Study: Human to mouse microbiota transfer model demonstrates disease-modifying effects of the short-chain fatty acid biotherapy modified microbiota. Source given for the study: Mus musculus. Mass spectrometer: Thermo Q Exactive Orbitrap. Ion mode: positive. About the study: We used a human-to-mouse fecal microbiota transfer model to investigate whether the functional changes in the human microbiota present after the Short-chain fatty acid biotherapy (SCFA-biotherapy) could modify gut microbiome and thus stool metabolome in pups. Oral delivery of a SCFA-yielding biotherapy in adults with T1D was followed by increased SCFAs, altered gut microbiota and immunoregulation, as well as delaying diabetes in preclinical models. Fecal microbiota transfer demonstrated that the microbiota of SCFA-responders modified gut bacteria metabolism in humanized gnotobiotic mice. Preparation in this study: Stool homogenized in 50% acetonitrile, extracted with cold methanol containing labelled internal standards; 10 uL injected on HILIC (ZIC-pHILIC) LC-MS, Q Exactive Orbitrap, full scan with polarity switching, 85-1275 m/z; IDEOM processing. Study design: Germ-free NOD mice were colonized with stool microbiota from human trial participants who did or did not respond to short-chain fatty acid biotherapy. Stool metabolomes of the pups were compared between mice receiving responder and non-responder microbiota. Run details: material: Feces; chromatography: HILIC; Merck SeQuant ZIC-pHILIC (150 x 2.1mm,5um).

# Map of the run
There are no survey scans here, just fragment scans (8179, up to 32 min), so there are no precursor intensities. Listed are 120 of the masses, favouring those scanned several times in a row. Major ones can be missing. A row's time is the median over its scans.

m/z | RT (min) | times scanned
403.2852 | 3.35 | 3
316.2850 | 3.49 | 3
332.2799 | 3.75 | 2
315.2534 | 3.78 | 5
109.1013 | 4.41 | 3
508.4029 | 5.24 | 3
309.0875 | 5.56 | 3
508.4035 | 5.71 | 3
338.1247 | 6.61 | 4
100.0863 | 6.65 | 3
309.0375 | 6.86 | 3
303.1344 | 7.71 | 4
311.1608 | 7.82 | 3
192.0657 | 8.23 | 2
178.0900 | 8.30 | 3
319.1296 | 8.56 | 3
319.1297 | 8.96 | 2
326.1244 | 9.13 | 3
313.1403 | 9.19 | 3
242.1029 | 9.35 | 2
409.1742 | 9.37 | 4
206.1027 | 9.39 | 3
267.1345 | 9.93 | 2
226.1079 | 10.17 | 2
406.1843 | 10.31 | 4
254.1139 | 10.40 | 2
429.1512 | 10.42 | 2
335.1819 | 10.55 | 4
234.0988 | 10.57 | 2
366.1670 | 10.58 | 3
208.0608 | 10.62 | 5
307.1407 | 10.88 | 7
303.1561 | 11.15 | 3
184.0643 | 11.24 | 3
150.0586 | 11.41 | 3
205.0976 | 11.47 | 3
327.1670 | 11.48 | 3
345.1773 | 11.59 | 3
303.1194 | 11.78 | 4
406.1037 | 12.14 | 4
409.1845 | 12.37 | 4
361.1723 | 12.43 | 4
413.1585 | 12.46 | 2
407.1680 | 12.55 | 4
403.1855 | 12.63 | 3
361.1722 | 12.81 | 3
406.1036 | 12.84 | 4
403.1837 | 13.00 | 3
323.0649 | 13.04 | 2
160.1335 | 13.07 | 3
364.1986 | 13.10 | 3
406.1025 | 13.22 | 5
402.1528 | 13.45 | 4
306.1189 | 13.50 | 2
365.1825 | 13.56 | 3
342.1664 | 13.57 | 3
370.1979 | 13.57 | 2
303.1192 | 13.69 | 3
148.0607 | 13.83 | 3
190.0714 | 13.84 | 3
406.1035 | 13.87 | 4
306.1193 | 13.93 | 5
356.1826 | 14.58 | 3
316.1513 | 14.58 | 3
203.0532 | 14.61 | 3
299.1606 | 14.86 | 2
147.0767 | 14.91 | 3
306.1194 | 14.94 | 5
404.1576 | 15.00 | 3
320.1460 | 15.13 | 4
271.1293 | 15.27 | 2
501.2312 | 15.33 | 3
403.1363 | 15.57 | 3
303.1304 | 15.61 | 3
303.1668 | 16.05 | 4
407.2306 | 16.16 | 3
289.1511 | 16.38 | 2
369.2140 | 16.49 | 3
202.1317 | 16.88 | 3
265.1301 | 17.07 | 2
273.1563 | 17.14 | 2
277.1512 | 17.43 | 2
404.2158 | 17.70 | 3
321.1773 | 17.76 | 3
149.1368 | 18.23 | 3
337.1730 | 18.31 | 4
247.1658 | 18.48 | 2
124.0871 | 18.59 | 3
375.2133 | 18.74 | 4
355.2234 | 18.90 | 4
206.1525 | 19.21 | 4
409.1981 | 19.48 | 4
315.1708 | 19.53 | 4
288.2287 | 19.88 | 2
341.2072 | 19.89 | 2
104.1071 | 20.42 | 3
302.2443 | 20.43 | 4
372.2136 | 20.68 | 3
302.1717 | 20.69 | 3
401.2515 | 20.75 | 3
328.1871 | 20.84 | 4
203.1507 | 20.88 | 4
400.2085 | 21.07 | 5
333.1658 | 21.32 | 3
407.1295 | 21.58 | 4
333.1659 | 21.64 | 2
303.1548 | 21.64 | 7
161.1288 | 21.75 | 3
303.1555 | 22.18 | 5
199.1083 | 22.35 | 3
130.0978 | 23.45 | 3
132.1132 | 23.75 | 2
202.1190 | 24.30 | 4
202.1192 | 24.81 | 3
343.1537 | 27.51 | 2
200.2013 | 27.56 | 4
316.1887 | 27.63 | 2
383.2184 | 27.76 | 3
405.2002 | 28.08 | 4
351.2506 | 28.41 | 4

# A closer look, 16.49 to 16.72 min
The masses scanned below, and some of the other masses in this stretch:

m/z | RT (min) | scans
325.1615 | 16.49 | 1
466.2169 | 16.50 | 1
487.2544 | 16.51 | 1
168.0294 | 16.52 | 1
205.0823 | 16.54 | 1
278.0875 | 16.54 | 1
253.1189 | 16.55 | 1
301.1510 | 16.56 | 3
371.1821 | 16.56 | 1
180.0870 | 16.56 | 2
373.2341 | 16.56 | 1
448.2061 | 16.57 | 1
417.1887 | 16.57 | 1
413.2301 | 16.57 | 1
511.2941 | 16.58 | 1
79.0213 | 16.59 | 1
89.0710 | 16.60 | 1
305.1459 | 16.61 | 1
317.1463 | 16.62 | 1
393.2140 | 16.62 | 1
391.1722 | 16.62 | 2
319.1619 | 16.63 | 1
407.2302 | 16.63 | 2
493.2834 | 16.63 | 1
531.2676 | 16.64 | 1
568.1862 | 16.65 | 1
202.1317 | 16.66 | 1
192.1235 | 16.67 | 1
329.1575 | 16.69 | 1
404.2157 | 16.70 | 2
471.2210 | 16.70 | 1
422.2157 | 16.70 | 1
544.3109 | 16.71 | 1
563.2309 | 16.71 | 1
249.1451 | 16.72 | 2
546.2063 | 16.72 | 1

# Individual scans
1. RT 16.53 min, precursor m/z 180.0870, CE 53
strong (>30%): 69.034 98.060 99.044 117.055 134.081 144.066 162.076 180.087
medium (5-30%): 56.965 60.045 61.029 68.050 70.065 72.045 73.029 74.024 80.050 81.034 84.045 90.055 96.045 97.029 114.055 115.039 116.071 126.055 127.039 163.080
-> Ion C6H14NO5+, likely [M+H]+ of C6H13NO5; structure open. Estimated probability 0.96. Likely class: Carboxylic acids and derivatives.
Ranked candidates for C6H13NO5 [M+H]+:
- 2-amino-4,5-dihydroxy-4-(hydroxymethyl)pentanoic acid, NC(CC(O)(CO)CO)C(=O)O (4%)
- NC(C(=O)O)C(O)CC(O)CO (in silico) (3%)
- 2-amino-4,5,6-trihydroxyhexanoic acid, NC(CC(O)C(O)CO)C(=O)O (in silico) (3%)
- none of these (90%)
Peak assignments:
- 60.045 C2H6NO+
- 61.029 C2H5O2+
- 68.050 C4H6N+
- 69.034 C4H5O+
- 70.065 C4H8N+
- 72.045 C3H6NO+
- 73.029 C3H5O2+
- 74.024 C2H4NO2+
- 80.050 C5H6N+
- 81.034 C5H5O+
- 84.045 C4H6NO+
- 90.055 C3H8NO2+ (C3H6O3 lost)
- 96.045 C5H6NO+
- 97.029 C5H5O2+
- 98.060 C5H8NO+
- 99.044 C5H7O2+
- 114.055 C5H8NO2+
- 115.039 C5H7O3+
- 116.071 C5H10NO2+ (CH2O2 + H2O lost)
- 117.055 C5H9O3+ (CH5NO2 lost)
- 126.055 C6H8NO2+ (3 H2O lost)
- 127.039 C6H7O3+ (2 H2O + NH3 lost)
- 134.081 C5H12NO3+ (CH2O2 lost)
- 144.066 C6H10NO3+ (2 H2O lost)
- 162.076 C6H12NO4+ (H2O lost)
- 180.087 C6H14NO5+ (precursor)

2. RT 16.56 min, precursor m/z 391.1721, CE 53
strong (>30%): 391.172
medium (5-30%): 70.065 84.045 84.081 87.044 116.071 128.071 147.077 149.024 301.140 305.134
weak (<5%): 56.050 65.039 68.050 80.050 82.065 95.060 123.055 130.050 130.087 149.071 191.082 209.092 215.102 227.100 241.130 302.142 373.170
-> Ranked ion formulas (unconfirmed): C16H27N2O9+ 0.76. Under C16H27N2O9+: fragment formulas: 305.134 C12H21N2O7+, 301.140 C13H21N2O6+, 215.102 C9H15N2O4+, 209.092 C10H13N2O3+, 191.082 C10H11N2O2+, 149.071 C8H9N2O+, 149.024 C8H5O3+, 147.077 C5H11N2O3+, 130.087 C6H12NO2+, 130.050 C5H8NO3+, 128.071 C6H10NO2+, 123.055 C6H7N2O+, 116.071 C5H10NO2+, 95.060 C5H7N2+, 87.044 C4H7O2+, 84.081 C5H10N+, 84.045 C4H6NO+, 82.065 C5H8N+, 80.050 C5H6N+, 70.065 C4H8N+, 68.050 C4H6N+, 65.039 C5H5+, 56.050 C3H6N+.

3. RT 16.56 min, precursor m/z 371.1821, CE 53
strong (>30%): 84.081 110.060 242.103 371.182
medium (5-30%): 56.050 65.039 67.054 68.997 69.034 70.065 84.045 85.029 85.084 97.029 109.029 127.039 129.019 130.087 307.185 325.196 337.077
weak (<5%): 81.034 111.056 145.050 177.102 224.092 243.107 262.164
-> Ranked ion formulas (unconfirmed): C17H27N2O7+ 0.68. Under C17H27N2O7+: peaks explained: 242.103 C11H16NO5+, 224.092 C11H14NO4+, 177.102 C10H13N2O+, 145.050 C6H9O4+, 130.087 C6H12NO2+, 129.019 C5H5O4+, 127.039 C6H7O3+, 111.056 C5H7N2O+, 110.060 C6H8NO+, 109.029 C6H5O2+, 97.029 C5H5O2+, 85.029 C4H5O2+, 84.081 C5H10N+, 84.045 C4H6NO+, 81.034 C5H5O+, 70.065 C4H8N+, 69.034 C4H5O+, 68.997 C3HO2+, 67.054 C5H7+, 65.039 C5H5+, 56.050 C3H6N+.

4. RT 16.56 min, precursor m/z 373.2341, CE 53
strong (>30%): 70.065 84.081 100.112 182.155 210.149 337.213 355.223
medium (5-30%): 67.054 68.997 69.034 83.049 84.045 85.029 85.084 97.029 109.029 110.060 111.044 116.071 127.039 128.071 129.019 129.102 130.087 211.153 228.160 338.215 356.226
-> Ion C18H33N2O6+, likely [M+H]+ of C18H32N2O6; structure open. Estimated probability 0.79.
Ranked candidates for C18H32N2O6 [M+H]+:
- O=C(O)CCCCC(=O)NCCCCCCNC(=O)CCCCC(=O)O (25%)
- none of these (75%)
Peak assignments:
- 67.054 C5H7+
- 68.997 C3HO2+
- 69.034 C4H5O+
- 70.065 C4H8N+
- 83.049 C5H7O+
- 84.045 C4H6NO+
- 84.081 C5H10N+
- 85.029 C4H5O2+
- 97.029 C5H5O2+
- 100.112 C6H14N+
- 109.029 C6H5O2+
- 110.060 C6H8NO+
- 111.044 C6H7O2+
- 116.071 C5H10NO2+
- 127.039 C6H7O3+
- 128.071 C6H10NO2+
- 129.019 C5H5O4+
- 129.102 C6H13N2O+
- 130.087 C6H12NO2+
- 182.155 C11H20NO+
- 210.149 C12H20NO2+
- 228.160 C12H22NO3+
- 337.213 C18H29N2O4+ (2 H2O lost)
- 355.223 C18H31N2O5+ (H2O lost)

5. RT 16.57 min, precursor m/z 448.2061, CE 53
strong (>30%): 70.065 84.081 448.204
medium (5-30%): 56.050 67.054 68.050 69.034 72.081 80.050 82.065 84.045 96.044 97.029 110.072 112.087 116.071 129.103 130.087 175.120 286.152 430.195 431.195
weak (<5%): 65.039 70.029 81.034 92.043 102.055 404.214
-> Neutral losses: H2O to 430.195. Low-mass fragments fit 130.087 C6H12NO2+, 129.103 C6H13N2O+, 116.071 C5H10NO2+, 112.087 C5H10N3+, 110.072 C5H8N3+, 102.055 C4H8NO2+, 97.029 C5H5O2+, 96.044 C5H6NO+, 84.081 C5H10N+, 84.045 C4H6NO+, 82.065 C5H8N+, 81.034 C5H5O+, 80.050 C5H6N+, 72.081 C4H10N+, 70.065 C4H8N+, 70.029 C3H4NO+, 69.034 C4H5O+, 68.050 C4H6N+, 67.054 C5H7+, 65.039 C5H5+, 56.050 C3H6N+. Commonly read as 84.081 (lysine or pipecolate immonium), 84.045 (glutamate or glutamine fragment), 70.065 (proline immonium), though other structures fit. Ranked ion formulas (unconfirmed): C26H30N3O2S+ 0.47; C20H31N3NaO7+ 0.36; C17H30N5O9+ 0.17.

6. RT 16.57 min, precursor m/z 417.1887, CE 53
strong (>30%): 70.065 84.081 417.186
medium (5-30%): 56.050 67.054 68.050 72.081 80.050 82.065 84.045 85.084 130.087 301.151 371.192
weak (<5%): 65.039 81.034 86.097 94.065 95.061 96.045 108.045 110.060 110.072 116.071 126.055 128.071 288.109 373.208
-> Low-mass fragments fit 130.087 C6H12NO2+, 84.081 C5H10N+, 84.045 C4H6NO+, 82.065 C5H8N+, 80.050 C5H6N+, 72.081 C4H10N+, 70.065 C4H8N+, 68.050 C4H6N+, 67.054 C5H7+, 56.050 C3H6N+. Commonly read as 84.081 (lysine or pipecolate immonium), 70.065 (proline immonium), though other structures fit. Ranked ion formulas (unconfirmed): C19H33N2O4S2+ 0.28.

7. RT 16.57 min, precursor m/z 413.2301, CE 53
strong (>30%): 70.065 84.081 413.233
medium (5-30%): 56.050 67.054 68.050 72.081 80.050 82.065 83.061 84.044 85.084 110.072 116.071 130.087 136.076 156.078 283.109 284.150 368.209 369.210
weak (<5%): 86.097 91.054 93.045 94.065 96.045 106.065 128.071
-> Low-mass fragments fit 136.076 C8H10NO+, 130.087 C6H12NO2+, 116.071 C5H10NO2+, 110.072 C5H8N3+, 84.081 C5H10N+, 84.044 C4H6NO+, 83.061 C4H7N2+, 82.065 C5H8N+, 80.050 C5H6N+, 72.081 C4H10N+, 70.065 C4H8N+, 68.050 C4H6N+, 67.054 C5H7+, 56.050 C3H6N+. Commonly read as 110.072 (histidine immonium), 84.081 (lysine or pipecolate immonium), 70.065 (proline immonium), though other structures fit. Ranked ion formulas (unconfirmed): C21H29N6O3+ 0.43. The spectrum may be mixed.

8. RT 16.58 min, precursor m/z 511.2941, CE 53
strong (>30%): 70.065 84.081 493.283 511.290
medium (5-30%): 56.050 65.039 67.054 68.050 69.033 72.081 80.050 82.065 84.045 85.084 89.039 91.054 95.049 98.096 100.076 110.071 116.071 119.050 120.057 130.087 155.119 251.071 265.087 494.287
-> Neutral losses: H2O to 493.283. Low-mass fragments fit 155.119 C8H15N2O+, 130.087 C6H12NO2+, 116.071 C5H10NO2+, 110.071 C5H8N3+, 100.076 C5H10NO+, 98.096 C6H12N+, 95.049 C6H7O+, 91.054 C7H7+, 89.039 C7H5+, 84.081 C5H10N+, 84.045 C4H6NO+, 82.065 C5H8N+, 80.050 C5H6N+, 72.081 C4H10N+, 70.065 C4H8N+, 69.033 C4H5O+, 68.050 C4H6N+, 67.054 C5H7+, 65.039 C5H5+, 56.050 C3H6N+. Commonly read as 91.054 (benzyl or tropylium), 84.081 (lysine or pipecolate immonium), 70.065 (proline immonium), though other structures fit. Ranked ion formulas (unconfirmed): C26H44N2O6P+ 0.20.

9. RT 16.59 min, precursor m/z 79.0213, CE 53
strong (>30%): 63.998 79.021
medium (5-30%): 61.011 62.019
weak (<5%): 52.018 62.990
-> C2H6OS, seen as [M+H]+; assigned to Dimethyl sulfoxide, C[S+](C)[O-]. Estimated probability 0.90.
Ranked candidates for C2H6OS [M+H]+:
- Dimethyl sulfoxide, C[S+](C)[O-] (90%)
- none of these (10%)
Peak assignments:
- 61.011 C2H5S+ (H2O lost)
- 79.021 C2H7OS+ (precursor)

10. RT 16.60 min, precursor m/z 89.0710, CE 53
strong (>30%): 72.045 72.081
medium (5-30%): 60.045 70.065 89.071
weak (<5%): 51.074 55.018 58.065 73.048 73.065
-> Ion C3H9N2O+, likely [M+H]+ of C3H8N2O; structure open. Estimated probability 1.00.
Ranked candidates for C3H8N2O [M+H]+:
- beta-alaninamide, NCCC(N)=O (19%)
- none of these (81%)
Peak assignments:
- 60.045 C2H6NO+ (CH3N lost)
- 72.045 C3H6NO+ (NH3 lost)
- 89.071 C3H9N2O+ (precursor)

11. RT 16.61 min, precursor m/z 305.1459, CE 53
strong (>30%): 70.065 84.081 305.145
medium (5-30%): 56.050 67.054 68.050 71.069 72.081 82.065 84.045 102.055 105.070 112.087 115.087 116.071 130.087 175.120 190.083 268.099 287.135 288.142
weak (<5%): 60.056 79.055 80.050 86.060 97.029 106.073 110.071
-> Ion formula probably C11H21N4O6+. Estimated probability 0.59.
Peak assignments:
- 56.050 C3H6N+
- 67.054 C5H7+
- 68.050 C4H6N+
- 70.065 C4H8N+
- 72.081 C4H10N+
- 79.055 C6H7+
- 80.050 C5H6N+
- 82.065 C5H8N+
- 84.045 C4H6NO+
- 84.081 C5H10N+
- 86.060 C4H8NO+
- 97.029 C5H5O2+
- 102.055 C4H8NO2+
- 105.070 C8H9+
- 110.071 C5H8N3+
- 112.087 C5H10N3+
- 115.087 C5H11N2O+
- 116.071 C5H10NO2+
- 130.087 C6H12NO2+
- 175.120 C6H15N4O2+
- 190.083 C6H12N3O4+
- 287.135 C11H19N4O5+ (H2O lost)
- 305.145 C11H21N4O6+ (precursor)

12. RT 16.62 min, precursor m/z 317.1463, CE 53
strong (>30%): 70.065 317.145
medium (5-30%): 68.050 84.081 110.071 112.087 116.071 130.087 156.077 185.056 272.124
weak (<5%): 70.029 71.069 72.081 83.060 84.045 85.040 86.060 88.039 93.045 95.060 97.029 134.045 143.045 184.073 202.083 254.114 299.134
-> Ion C12H21N4O6+, likely [M+H]+ of C12H20N4O6; structure open. Estimated probability 0.84. Likely class: Carboxylic acids and derivatives.
Peak assignments:
- 68.050 C4H6N+
- 70.065 C4H8N+
- 72.081 C4H10N+
- 83.060 C4H7N2+
- 84.081 C5H10N+
- 85.040 C3H5N2O+
- 95.060 C5H7N2+
- 110.071 C5H8N3+
- 112.087 C5H10N3+
- 116.071 C5H10NO2+
- 130.087 C6H12NO2+
- 156.077 C6H10N3O2+
- 185.056 C7H9N2O4+
- 202.083 C7H12N3O4+
- 272.124 C11H18N3O5+ (CH3NO lost)
- 299.134 C12H19N4O5+ (H2O lost)
- 317.145 C12H21N4O6+ (precursor)

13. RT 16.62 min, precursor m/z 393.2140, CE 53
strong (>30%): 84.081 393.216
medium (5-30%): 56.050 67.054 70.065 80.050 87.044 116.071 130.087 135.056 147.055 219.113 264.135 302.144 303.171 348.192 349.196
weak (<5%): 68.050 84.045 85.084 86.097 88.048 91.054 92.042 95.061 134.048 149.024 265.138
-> Neutral losses: CH3NO to 348.192. Ranked ion formulas (unconfirmed): C19H29N4O5+ 0.61. The first would be C19H28N4O5 as [M+H]+. Under C19H29N4O5+: fragments: 348.192 C18H26N3O4+, 303.171 C17H23N2O3+, 264.135 C13H18N3O3+, 219.113 C12H15N2O2+, 149.024 C8H5O3+, 147.055 C8H7N2O+, 135.056 C7H7N2O+, 130.087 C6H12NO2+, 116.071 C5H10NO2+, 95.061 C5H7N2+, 91.054 C7H7+, 87.044 C4H7O2+, 86.097 C5H12N+, 84.081 C5H10N+, 84.045 C4H6NO+, 80.050 C5H6N+, 70.065 C4H8N+, 68.050 C4H6N+, 67.054 C5H7+, 56.050 C3H6N+.

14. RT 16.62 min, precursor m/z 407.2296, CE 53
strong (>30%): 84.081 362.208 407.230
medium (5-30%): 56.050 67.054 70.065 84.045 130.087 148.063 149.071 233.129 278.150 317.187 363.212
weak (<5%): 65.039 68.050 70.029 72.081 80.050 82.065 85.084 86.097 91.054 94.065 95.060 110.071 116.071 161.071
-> Ion formula probably C20H31N4O5+. This spectrum alone may not be enough to confirm it. Estimated probability 0.79.
Ranked candidates for C20H30N4O5 [M+H]+:
- Ile-Gln-Phe, CCC(C)C(N)C(=O)NC(CCC(N)=O)C(=O)NC(Cc1ccccc1)C(=O)O (26%)
- Leu-Gln-Phe, CC(C)CC(N)C(=O)NC(CCC(N)=O)C(=O)NC(Cc1ccccc1)C(=O)O (8%)
- none of these (66%)
Peak assignments:
- 56.050 C3H6N+
- 65.039 C5H5+
- 67.054 C5H7+
- 68.050 C4H6N+
- 70.029 C3H4NO+
- 70.065 C4H8N+
- 72.081 C4H10N+
- 80.050 C5H6N+
- 82.065 C5H8N+
- 84.045 C4H6NO+
- 84.081 C5H10N+
- 86.097 C5H12N+
- 91.054 C7H7+
- 94.065 C6H8N+
- 95.060 C5H7N2+
- 110.071 C5H8N3+
- 116.071 C5H10NO2+
- 130.087 C6H12NO2+
- 149.071 C8H9N2O+
- 161.071 C9H9N2O+
- 233.129 C13H17N2O2+
- 278.150 C14H20N3O3+
- 317.187 C18H25N2O3+ (C2H6N2O2 lost)
- 362.208 C19H28N3O4+ (CH3NO lost)
- 407.230 C20H31N4O5+ (precursor)

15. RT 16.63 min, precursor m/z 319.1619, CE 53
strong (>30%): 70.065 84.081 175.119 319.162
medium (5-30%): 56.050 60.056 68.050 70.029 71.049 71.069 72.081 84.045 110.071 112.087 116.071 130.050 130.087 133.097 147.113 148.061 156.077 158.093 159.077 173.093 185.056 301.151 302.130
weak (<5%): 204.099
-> Ion C12H23N4O6+, likely [M+H]+ of C12H22N4O6; structure open. Estimated probability 0.82.
Peak assignments:
- 56.050 C3H6N+
- 68.050 C4H6N+
- 70.029 C3H4NO+
- 70.065 C4H8N+
- 71.049 C4H7O+
- 72.081 C4H10N+
- 84.045 C4H6NO+
- 84.081 C5H10N+
- 110.071 C5H8N3+
- 112.087 C5H10N3+
- 116.071 C5H10NO2+
- 130.050 C5H8NO3+
- 130.087 C6H12NO2+
- 133.097 C5H13N2O2+
- 147.113 C6H15N2O2+
- 148.061 C5H10NO4+
- 156.077 C6H10N3O2+
- 158.093 C6H12N3O2+
- 159.077 C6H11N2O3+
- 173.093 C7H13N2O3+
- 175.119 C6H15N4O2+
- 185.056 C7H9N2O4+
- 204.099 C7H14N3O4+
- 301.151 C12H21N4O5+ (H2O lost)
- 319.162 C12H23N4O6+ (precursor)

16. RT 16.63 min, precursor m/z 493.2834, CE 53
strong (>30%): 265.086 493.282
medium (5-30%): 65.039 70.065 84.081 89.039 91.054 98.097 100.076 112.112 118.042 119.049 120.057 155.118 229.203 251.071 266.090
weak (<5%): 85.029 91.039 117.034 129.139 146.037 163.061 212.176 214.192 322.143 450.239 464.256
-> Ion C28H37N4O4+, likely [M+H]+ of C28H36N4O4; structure open. Estimated probability 0.94.
Ranked candidates for C28H36N4O4 [M+H]+:
- O=C1C2c3cc(ccc3OC2c2ccc(O)cc2)C2CC(O)=NCCCN1CCCCNCCCN2 (10%)
- O=C1CC2NCCCNCCCCN(CCCN1)C(=O)C=Cc1ccc(O)c(c1)Oc1ccc2cc1 (4%)
- none of these (86%)
Peak assignments:
- 65.039 C5H5+
- 70.065 C4H8N+
- 84.081 C5H10N+
- 85.029 C4H5O2+
- 89.039 C7H5+
- 91.039 C3H7O3+
- 91.054 C7H7+
- 98.097 C6H12N+
- 100.076 C5H10NO+
- 112.112 C7H14N+
- 117.034 C8H5O+
- 118.042 C8H6O+•
- 119.049 C8H7O+
- 120.057 C8H8O+•
- 129.139 C7H17N2+
- 146.037 C9H6O2+•
- 155.118 C8H15N2O+
- 212.176 C11H22N3O+
- 214.192 C11H24N3O+
- 229.203 C11H25N4O+
- 251.071 C16H11O3+
- 265.086 C17H13O3+
- 322.143 C20H20NO3+
- 450.239 C26H32N3O4+ (C2H5N lost)
- 464.256 C27H34N3O4+ (CH3N lost)
- 493.282 C28H37N4O4+ (precursor)

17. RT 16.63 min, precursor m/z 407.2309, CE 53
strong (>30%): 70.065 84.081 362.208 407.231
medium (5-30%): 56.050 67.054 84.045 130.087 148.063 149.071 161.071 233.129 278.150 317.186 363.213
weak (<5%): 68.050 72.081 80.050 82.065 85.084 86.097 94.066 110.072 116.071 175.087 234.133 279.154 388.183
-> Neutral losses: CH3NO to 362.208. Low-mass fragments fit 130.087 C6H12NO2+, 94.066 C6H8N+, 86.097 C5H12N+, 84.081 C5H10N+, 84.045 C4H6NO+, 82.065 C5H8N+, 80.050 C5H6N+, 70.065 C4H8N+, 67.054 C5H7+, 56.050 C3H6N+. Commonly read as 84.081 (lysine or pipecolate immonium), 70.065 (proline immonium), though other structures fit.

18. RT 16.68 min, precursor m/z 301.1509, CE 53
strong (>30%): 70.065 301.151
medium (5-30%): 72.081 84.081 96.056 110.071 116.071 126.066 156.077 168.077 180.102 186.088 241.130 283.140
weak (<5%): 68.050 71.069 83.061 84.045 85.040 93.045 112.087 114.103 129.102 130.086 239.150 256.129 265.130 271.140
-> The ion is C12H21N4O5+. Estimated probability 0.99.
Peak assignments:
- 68.050 C4H6N+
- 70.065 C4H8N+
- 72.081 C4H10N+
- 83.061 C4H7N2+
- 84.045 C4H6NO+
- 84.081 C5H10N+
- 85.040 C3H5N2O+
- 93.045 C5H5N2+
- 96.056 C4H6N3+
- 110.071 C5H8N3+
- 112.087 C5H10N3+
- 114.103 C5H12N3+
- 116.071 C5H10NO2+
- 126.066 C5H8N3O+
- 129.102 C6H13N2O+
- 130.086 C6H12NO2+
- 156.077 C6H10N3O2+
- 168.077 C7H10N3O2+
- 180.102 C10H14NO2+
- 186.088 C7H12N3O3+
- 239.150 C11H19N4O2+ (CH2O3 lost)
- 241.130 C10H17N4O3+ (C2H4O2 lost)
- 256.129 C11H18N3O4+ (CH3NO lost)
- 265.130 C12H17N4O3+ (2 H2O lost)
- 283.140 C12H19N4O4+ (H2O lost)
- 301.151 C12H21N4O5+ (precursor)

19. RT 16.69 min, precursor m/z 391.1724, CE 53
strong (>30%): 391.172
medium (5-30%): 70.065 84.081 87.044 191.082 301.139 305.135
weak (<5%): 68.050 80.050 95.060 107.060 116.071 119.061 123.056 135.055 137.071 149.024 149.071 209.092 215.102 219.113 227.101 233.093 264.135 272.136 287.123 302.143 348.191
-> Low-mass fragments fit 137.071 C7H9N2O+, 123.056 C6H7N2O+, 119.061 C7H7N2+, 116.071 C5H10NO2+, 107.060 C6H7N2+, 95.060 C5H7N2+, 87.044 C4H7O2+, 84.081 C5H10N+, 80.050 C5H6N+, 70.065 C4H8N+, 68.050 C4H6N+. Commonly read as 84.081 (lysine or pipecolate immonium), 70.065 (proline immonium), though other structures fit. Ranked ion formulas (unconfirmed): C16H27N2O9+ 0.37.

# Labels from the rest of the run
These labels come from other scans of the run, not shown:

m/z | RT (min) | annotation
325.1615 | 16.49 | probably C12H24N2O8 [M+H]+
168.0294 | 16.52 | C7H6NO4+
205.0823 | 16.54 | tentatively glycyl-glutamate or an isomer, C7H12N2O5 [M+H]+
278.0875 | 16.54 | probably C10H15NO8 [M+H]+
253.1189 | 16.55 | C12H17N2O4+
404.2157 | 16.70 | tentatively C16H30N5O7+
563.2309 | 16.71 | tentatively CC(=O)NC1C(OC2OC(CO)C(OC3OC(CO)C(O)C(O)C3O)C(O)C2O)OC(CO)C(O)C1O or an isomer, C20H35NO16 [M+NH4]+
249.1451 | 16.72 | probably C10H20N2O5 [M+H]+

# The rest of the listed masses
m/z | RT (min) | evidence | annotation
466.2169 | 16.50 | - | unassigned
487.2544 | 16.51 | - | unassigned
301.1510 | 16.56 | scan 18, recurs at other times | C12H21N4O5+ (perhaps background, or a peak's tail)
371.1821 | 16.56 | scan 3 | unassigned
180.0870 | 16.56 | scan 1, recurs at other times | probably C6H13NO5 [M+H]+ (perhaps background, or a peak's tail)
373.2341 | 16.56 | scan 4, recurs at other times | probably C18H32N2O6 [M+H]+ (perhaps background, or a peak's tail)
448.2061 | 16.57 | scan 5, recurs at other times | unassigned (perhaps background, or a peak's tail)
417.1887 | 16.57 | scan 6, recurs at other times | unassigned (perhaps background, or a peak's tail)
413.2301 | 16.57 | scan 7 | unassigned
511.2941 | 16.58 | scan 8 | unassigned
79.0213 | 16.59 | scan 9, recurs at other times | Dimethyl sulfoxide, C2H6OS [M+H]+, usually a lab contaminant (perhaps background, or a peak's tail)
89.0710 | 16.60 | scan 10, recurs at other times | probably C3H8N2O [M+H]+ (perhaps background, or a peak's tail)
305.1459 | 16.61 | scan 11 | tentatively C11H21N4O6+
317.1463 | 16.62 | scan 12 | probably C12H20N4O6 [M+H]+
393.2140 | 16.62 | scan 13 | unassigned
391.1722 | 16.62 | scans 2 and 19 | unassigned
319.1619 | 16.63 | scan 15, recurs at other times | probably C12H22N4O6 [M+H]+ (perhaps background, or a peak's tail)
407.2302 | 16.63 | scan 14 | tentatively C20H31N4O5+
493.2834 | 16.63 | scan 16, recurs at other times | probably C28H36N4O4 [M+H]+ (perhaps background, or a peak's tail)
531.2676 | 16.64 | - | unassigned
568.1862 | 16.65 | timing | probably [M+Na]+ of the molecule that gives 563.2309 (C20H35NO16)
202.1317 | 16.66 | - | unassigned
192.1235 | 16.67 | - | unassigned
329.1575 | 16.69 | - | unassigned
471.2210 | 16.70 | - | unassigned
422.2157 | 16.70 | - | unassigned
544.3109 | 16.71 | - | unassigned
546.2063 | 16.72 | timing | probably [M+H]+ of the molecule that gives 563.2309 (C20H35NO16)

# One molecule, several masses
- At 16.71 min, 3 masses probably come from one molecule, tentatively CC(=O)NC1C(OC2OC(CO)C(OC3OC(CO)C(O)C(O)C3O)C(O)C2O)OC(CO)C(O)C1O or an isomer (C20H35NO16): 563.2309 [M+NH4]+, 546.2063 [M+H]+ and 568.1862 [M+Na]+.